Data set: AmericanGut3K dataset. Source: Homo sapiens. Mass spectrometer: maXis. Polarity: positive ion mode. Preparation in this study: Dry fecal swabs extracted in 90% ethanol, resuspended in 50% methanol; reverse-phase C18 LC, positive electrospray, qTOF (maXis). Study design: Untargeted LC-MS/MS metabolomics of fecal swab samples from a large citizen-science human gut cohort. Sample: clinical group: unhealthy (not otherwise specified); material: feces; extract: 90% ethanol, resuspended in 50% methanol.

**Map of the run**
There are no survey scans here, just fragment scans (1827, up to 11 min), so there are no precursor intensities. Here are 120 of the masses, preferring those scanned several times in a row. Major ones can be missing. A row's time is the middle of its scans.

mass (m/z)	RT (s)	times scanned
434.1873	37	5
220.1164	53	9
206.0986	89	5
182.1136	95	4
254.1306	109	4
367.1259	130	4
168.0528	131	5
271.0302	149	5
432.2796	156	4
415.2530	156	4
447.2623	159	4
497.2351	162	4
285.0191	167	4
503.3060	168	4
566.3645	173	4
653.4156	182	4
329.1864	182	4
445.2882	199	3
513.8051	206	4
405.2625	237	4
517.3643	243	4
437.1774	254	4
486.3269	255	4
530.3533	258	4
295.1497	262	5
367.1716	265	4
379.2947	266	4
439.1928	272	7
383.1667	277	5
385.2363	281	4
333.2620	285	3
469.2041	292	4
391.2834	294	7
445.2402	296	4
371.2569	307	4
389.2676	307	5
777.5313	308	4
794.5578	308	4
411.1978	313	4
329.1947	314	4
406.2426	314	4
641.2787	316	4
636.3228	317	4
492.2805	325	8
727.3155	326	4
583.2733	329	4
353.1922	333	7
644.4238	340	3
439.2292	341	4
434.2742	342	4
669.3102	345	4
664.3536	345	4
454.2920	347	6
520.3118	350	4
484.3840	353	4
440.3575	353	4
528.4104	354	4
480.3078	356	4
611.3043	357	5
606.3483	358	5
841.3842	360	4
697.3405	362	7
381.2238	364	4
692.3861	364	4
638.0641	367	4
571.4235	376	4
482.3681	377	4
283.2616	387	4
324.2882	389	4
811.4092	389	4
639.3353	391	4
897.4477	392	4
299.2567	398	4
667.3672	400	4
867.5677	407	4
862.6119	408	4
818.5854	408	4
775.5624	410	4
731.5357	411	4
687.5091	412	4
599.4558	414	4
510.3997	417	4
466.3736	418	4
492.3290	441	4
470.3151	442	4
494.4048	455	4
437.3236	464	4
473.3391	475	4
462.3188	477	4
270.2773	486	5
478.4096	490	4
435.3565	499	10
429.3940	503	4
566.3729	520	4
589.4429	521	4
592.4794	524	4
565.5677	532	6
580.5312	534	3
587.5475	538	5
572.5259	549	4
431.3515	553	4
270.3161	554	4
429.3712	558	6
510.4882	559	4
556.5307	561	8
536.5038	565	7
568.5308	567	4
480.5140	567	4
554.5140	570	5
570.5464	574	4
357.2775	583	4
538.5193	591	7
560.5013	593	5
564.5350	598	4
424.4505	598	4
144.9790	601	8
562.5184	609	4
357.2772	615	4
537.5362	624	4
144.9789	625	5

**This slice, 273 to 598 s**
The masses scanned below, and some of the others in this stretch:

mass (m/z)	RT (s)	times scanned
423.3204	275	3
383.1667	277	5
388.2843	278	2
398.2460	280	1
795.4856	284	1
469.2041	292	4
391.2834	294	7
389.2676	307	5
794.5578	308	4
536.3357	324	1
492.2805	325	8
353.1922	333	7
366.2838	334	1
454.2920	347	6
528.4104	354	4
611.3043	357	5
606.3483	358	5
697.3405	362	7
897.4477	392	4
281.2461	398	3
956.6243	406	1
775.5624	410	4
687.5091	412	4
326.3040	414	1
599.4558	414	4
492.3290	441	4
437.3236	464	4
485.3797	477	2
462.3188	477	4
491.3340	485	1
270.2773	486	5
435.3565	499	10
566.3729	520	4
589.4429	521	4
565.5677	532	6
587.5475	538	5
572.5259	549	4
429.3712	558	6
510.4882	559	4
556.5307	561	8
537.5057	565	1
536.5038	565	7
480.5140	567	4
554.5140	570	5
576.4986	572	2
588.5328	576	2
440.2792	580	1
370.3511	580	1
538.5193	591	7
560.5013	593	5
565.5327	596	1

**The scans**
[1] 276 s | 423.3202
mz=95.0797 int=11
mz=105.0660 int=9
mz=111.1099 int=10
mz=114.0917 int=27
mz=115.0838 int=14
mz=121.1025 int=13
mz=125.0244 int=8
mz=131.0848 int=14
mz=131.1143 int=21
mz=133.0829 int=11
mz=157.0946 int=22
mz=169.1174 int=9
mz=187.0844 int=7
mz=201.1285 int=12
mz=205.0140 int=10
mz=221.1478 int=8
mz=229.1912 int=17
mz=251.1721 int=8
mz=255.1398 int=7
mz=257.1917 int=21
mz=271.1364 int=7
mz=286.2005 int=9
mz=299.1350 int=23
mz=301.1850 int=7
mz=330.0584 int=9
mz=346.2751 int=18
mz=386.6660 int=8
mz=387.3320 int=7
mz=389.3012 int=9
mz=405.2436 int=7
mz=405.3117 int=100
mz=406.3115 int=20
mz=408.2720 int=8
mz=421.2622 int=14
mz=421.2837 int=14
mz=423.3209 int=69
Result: Tentative composition C24H43N2O4+. A better scan would help confirm this.

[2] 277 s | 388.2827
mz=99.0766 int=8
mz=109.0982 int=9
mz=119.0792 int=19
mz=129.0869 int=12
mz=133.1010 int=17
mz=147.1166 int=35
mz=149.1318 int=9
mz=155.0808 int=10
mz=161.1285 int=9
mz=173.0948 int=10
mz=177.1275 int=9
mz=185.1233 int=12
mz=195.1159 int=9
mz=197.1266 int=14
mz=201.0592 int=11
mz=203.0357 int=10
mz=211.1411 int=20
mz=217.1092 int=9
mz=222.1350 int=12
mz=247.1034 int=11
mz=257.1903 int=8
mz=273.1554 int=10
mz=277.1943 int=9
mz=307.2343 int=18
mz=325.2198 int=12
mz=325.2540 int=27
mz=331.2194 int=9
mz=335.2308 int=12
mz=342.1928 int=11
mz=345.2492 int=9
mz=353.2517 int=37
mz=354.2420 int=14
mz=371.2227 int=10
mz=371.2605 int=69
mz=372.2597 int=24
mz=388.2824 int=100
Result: Composition C24H38NO3+; not identified further. A better scan would help confirm this.

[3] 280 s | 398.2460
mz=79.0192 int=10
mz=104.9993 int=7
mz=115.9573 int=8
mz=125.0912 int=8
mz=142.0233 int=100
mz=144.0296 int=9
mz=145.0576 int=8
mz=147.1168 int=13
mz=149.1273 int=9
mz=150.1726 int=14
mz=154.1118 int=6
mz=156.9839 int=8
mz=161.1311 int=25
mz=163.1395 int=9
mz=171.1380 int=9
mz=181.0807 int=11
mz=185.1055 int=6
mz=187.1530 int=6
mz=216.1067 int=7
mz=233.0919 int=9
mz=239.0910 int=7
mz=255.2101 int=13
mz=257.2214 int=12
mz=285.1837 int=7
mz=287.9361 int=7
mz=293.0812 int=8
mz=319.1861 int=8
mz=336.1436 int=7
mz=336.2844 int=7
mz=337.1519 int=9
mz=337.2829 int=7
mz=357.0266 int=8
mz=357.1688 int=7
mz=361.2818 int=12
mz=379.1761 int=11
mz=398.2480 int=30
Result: Small ions: 171.1380 C10H19O2+, 149.1273 C6H17N2O2+, 147.1168 C11H15+, 144.0296 C5H6NO4+. No formula scored well. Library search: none.

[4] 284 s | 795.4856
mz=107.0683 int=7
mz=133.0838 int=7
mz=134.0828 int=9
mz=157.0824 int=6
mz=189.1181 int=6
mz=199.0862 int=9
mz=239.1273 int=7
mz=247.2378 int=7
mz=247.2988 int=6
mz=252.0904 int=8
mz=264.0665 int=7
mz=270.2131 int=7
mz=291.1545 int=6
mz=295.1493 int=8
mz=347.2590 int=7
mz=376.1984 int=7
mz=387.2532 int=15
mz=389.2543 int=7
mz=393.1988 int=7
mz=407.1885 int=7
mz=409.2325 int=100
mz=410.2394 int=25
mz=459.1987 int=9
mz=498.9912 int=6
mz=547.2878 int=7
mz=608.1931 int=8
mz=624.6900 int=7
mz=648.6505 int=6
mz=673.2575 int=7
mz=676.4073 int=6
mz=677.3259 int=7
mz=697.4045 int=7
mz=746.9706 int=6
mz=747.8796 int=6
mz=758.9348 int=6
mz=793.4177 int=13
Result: Tentative composition C48H68NaO8+. A better scan would help confirm this. Confidence 0.71.
Peak assignments: 410.2394 = C24H35NaO4+•; 409.2325 = C24H34NaO4+; 389.2543 = C20H37O7+; 387.2532 = C24H35O4+; 347.2590 = C22H35O3+; 291.1545 = C15H24NaO4+; 239.1273 = C13H19O4+; 157.0824 = C6H14NaO3+

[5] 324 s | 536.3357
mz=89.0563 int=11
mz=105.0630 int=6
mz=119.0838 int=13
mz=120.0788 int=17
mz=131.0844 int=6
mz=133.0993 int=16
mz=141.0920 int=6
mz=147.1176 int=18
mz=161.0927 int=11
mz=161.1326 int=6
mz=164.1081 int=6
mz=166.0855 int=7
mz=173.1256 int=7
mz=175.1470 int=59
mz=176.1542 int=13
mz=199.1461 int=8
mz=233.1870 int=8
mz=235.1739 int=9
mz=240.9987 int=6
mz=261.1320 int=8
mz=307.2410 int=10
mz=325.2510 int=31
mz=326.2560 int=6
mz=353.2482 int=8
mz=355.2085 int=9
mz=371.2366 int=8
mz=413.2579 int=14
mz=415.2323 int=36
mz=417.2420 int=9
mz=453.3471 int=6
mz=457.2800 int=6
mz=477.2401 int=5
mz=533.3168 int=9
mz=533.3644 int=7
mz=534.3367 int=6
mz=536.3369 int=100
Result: Tentative composition C33H46NO5+. A better scan would help confirm this. Confidence 0.80.
Peak assignments: 536.3369 = C33H46NO5+ (precursor); 457.2800 = C27H39NO5+•; 417.2420 = C28H33O3+; 415.2323 = C24H33NO5+•; 413.2579 = C25H35NO4+•; 371.2366 = C27H31O+; 353.2482 = C24H33O2+; 325.2510 = C23H33O+; 307.2410 = C23H31+; 175.1470 = C13H19+; 166.0855 = C9H12NO2+; 161.1326 = C12H17+; 131.0844 = C10H11+

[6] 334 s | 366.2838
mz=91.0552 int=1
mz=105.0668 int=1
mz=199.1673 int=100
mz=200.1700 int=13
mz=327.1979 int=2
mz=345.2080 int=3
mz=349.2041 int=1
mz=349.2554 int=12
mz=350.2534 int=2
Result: Tentative composition C18H40NO6+. This ion alone may not settle the call.

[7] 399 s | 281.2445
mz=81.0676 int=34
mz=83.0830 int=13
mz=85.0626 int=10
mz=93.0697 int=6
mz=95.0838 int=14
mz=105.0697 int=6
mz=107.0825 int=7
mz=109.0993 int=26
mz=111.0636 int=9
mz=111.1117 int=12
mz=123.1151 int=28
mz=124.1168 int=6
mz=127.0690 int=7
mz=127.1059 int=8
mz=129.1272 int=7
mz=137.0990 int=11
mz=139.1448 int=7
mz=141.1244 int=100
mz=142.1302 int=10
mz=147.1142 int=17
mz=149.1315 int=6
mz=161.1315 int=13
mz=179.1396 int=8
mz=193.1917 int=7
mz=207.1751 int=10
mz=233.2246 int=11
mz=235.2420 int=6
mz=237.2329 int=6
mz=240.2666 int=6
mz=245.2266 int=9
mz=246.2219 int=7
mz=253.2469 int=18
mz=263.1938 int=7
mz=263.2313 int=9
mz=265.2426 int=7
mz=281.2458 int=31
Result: Possibly a dimer of the ion at 141.1244. No formula scored well. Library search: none.

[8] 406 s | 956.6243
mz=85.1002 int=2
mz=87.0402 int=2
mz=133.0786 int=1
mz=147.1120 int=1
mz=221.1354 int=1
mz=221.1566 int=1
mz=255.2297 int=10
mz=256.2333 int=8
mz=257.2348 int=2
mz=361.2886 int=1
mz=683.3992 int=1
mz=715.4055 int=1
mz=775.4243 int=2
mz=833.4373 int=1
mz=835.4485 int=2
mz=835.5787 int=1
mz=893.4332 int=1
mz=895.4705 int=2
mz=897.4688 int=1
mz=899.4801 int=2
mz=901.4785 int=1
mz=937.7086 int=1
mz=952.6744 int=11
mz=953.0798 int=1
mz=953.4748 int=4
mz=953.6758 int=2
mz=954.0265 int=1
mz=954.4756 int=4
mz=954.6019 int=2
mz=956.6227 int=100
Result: Small ions: 147.1120 C6H15N2O2+, 85.1002 C6H13+. No formula scored well. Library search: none.

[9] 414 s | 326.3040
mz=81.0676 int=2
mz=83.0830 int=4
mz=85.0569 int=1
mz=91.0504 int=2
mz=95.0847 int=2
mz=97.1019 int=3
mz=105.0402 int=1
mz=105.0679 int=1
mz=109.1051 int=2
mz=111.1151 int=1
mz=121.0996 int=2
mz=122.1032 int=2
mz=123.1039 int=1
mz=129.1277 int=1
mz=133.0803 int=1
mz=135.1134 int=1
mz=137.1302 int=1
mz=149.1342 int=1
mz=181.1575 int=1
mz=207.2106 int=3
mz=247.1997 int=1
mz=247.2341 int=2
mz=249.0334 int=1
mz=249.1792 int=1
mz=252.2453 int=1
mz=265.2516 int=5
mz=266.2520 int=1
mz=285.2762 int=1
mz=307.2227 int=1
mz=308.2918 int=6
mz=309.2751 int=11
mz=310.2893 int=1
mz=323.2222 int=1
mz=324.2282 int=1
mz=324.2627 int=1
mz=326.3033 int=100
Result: Composition C20H40NO2+; not identified further.

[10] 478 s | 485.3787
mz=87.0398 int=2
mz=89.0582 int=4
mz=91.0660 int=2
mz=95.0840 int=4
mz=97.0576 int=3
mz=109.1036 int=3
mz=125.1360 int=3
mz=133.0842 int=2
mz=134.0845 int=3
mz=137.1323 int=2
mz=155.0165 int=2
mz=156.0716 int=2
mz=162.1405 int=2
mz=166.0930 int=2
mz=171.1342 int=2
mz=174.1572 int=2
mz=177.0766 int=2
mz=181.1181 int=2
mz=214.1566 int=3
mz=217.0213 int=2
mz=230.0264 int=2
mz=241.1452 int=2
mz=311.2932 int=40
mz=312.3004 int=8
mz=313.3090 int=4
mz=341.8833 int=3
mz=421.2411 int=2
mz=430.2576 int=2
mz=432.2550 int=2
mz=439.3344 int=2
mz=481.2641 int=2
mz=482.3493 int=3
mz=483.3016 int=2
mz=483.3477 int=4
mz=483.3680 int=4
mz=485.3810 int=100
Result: Tentative composition C26H54NaO6+. This ion alone may not settle the call. Confidence 0.74.
Peak assignments: 485.3810 = C26H54NaO6+ (precursor); 313.3090 = C20H41O2+; 311.2932 = C20H39O2+; 137.1323 = C10H17+

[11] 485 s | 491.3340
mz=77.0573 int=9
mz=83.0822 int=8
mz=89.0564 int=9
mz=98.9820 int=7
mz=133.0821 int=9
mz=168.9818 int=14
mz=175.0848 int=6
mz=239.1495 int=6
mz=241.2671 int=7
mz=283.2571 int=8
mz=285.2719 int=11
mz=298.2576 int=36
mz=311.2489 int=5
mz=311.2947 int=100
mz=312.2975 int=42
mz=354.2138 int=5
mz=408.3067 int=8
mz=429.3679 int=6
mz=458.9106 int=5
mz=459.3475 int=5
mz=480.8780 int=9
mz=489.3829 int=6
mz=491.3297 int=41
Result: Tentative composition C27H48NaO6+. This ion alone may not settle the call.

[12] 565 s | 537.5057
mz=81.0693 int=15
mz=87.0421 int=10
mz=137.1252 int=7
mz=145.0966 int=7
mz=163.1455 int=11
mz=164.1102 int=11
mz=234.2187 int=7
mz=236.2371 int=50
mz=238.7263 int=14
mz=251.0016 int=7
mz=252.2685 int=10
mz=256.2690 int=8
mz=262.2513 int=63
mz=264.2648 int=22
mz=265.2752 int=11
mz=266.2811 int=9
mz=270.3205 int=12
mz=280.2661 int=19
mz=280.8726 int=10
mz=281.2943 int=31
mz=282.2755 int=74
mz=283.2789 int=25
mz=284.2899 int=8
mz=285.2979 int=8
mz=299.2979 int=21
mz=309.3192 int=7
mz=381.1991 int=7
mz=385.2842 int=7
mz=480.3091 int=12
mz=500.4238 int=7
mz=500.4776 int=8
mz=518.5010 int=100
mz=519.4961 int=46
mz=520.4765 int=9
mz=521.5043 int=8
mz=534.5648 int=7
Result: Tentative composition C34H66NO3+. What was isolated is the M+1 isotope of that ion.

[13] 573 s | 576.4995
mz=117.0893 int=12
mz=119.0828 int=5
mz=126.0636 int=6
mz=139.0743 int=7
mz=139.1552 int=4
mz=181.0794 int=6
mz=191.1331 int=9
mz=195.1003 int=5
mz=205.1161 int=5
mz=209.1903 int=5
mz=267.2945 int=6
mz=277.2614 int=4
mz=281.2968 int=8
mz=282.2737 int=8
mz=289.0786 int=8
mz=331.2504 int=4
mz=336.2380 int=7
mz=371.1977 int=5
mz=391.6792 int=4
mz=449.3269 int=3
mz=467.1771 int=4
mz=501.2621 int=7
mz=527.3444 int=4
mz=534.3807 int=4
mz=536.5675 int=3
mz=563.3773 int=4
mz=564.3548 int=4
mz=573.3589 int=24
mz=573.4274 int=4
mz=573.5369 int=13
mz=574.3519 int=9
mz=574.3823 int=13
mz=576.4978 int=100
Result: Tentative composition C36H66NO4+. A better scan would help confirm this.

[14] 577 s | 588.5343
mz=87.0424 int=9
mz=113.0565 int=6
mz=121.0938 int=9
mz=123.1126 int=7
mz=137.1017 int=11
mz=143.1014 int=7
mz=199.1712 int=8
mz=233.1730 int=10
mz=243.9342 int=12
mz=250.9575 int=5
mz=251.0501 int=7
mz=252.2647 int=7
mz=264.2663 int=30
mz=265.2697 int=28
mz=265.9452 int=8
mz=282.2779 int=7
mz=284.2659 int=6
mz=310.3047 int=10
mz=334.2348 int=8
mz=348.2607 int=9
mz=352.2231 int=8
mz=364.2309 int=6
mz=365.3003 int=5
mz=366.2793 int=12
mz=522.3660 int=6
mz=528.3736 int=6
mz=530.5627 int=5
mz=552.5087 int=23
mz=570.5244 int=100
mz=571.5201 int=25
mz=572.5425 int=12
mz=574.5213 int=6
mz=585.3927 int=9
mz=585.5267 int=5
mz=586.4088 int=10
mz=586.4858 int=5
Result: Likely the lipid Cer 38:4;O2 (C38H69NO3, [M+H]+).

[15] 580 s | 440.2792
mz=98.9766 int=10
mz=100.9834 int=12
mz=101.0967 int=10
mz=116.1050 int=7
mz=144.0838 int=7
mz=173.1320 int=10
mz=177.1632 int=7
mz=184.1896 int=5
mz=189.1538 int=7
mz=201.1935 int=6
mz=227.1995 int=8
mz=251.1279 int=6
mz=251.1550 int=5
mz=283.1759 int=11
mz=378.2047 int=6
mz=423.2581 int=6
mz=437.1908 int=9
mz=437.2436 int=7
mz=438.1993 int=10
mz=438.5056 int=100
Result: Small ions: 173.1320 C13H17+, 101.0967 C6H13O+. No formula scored well. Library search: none.

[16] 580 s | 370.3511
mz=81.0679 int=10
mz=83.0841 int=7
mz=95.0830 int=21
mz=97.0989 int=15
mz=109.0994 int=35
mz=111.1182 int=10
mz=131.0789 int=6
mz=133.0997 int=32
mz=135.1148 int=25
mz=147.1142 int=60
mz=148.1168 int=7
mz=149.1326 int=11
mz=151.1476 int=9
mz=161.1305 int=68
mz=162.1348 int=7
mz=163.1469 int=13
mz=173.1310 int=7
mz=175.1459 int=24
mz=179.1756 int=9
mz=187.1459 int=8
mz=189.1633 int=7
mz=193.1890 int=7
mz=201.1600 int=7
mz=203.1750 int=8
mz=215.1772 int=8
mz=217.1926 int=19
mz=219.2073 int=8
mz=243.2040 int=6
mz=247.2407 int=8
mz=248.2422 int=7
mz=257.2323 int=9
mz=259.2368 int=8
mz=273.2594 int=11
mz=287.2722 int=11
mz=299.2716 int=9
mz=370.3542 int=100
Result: Small ions: 151.1476 C11H19+, 149.1326 C11H17+. No formula scored well. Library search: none.

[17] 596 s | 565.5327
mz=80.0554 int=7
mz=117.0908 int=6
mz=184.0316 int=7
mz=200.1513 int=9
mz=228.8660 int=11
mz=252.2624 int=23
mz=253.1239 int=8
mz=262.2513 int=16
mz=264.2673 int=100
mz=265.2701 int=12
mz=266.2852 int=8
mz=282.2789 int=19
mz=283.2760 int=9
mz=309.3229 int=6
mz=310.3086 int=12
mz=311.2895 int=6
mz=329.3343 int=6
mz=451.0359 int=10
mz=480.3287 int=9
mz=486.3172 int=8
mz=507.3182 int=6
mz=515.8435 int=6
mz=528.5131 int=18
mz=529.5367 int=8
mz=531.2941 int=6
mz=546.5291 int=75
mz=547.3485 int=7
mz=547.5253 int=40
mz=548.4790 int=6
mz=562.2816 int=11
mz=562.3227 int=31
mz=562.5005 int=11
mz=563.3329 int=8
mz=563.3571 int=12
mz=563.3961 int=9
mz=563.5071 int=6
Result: A weak lead: Cer 35:3;O2, C35H65NO3, [M+NH4]+.

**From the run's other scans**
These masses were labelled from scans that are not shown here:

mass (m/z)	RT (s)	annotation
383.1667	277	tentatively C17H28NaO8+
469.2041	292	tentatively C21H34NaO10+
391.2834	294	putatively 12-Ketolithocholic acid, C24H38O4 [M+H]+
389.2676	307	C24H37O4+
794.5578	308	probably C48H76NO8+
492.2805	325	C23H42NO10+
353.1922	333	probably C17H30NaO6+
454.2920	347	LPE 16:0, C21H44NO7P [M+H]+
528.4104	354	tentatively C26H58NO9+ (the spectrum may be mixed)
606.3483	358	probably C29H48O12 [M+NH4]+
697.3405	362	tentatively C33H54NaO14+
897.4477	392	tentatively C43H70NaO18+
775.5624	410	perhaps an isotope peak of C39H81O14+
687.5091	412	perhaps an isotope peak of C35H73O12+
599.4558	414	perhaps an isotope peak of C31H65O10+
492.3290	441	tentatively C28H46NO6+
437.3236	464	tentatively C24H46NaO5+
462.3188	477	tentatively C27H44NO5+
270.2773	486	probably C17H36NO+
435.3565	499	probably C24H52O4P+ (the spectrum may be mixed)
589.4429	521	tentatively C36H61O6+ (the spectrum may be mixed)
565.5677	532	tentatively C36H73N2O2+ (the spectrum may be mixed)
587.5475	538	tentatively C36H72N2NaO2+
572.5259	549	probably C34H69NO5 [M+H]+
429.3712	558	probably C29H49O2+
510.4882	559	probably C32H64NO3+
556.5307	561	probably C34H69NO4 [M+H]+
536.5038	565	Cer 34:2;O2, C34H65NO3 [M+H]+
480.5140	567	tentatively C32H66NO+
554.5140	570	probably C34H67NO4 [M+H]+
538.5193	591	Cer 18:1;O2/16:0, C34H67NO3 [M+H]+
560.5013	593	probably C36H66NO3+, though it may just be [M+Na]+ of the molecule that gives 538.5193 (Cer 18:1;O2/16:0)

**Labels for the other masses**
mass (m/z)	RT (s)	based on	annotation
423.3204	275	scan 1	tentatively C24H43N2O4+
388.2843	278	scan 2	probably C24H38NO3+
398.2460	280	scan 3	unassigned
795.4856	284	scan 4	tentatively C48H68NaO8+
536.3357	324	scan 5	tentatively C33H46NO5+
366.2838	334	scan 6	tentatively C18H40NO6+
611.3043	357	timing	probably [M+Na]+ of the molecule that gives 606.3483 (C29H48O12)
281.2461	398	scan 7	unassigned
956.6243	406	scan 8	unassigned
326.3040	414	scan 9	probably C20H40NO2+
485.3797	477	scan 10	tentatively C26H54NaO6+
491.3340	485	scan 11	tentatively C27H48NaO6+
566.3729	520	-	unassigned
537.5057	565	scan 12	perhaps an isotope peak of C34H66NO3+
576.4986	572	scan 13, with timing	tentatively C36H66NO4+, though it may just be [M+Na]+ of the molecule that gives 554.5140 (C34H67NO4)
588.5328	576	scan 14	likely Cer 38:4;O2, C38H69NO3 [M+H]+
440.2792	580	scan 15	unassigned
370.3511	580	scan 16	unassigned
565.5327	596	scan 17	tentatively Cer 35:3;O2, C35H65NO3 [M+NH4]+

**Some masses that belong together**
- At 358 s, 2 masses probably come from one molecule, C29H48O12: 606.3483 [M+NH4]+ and 611.3043 [M+Na]+.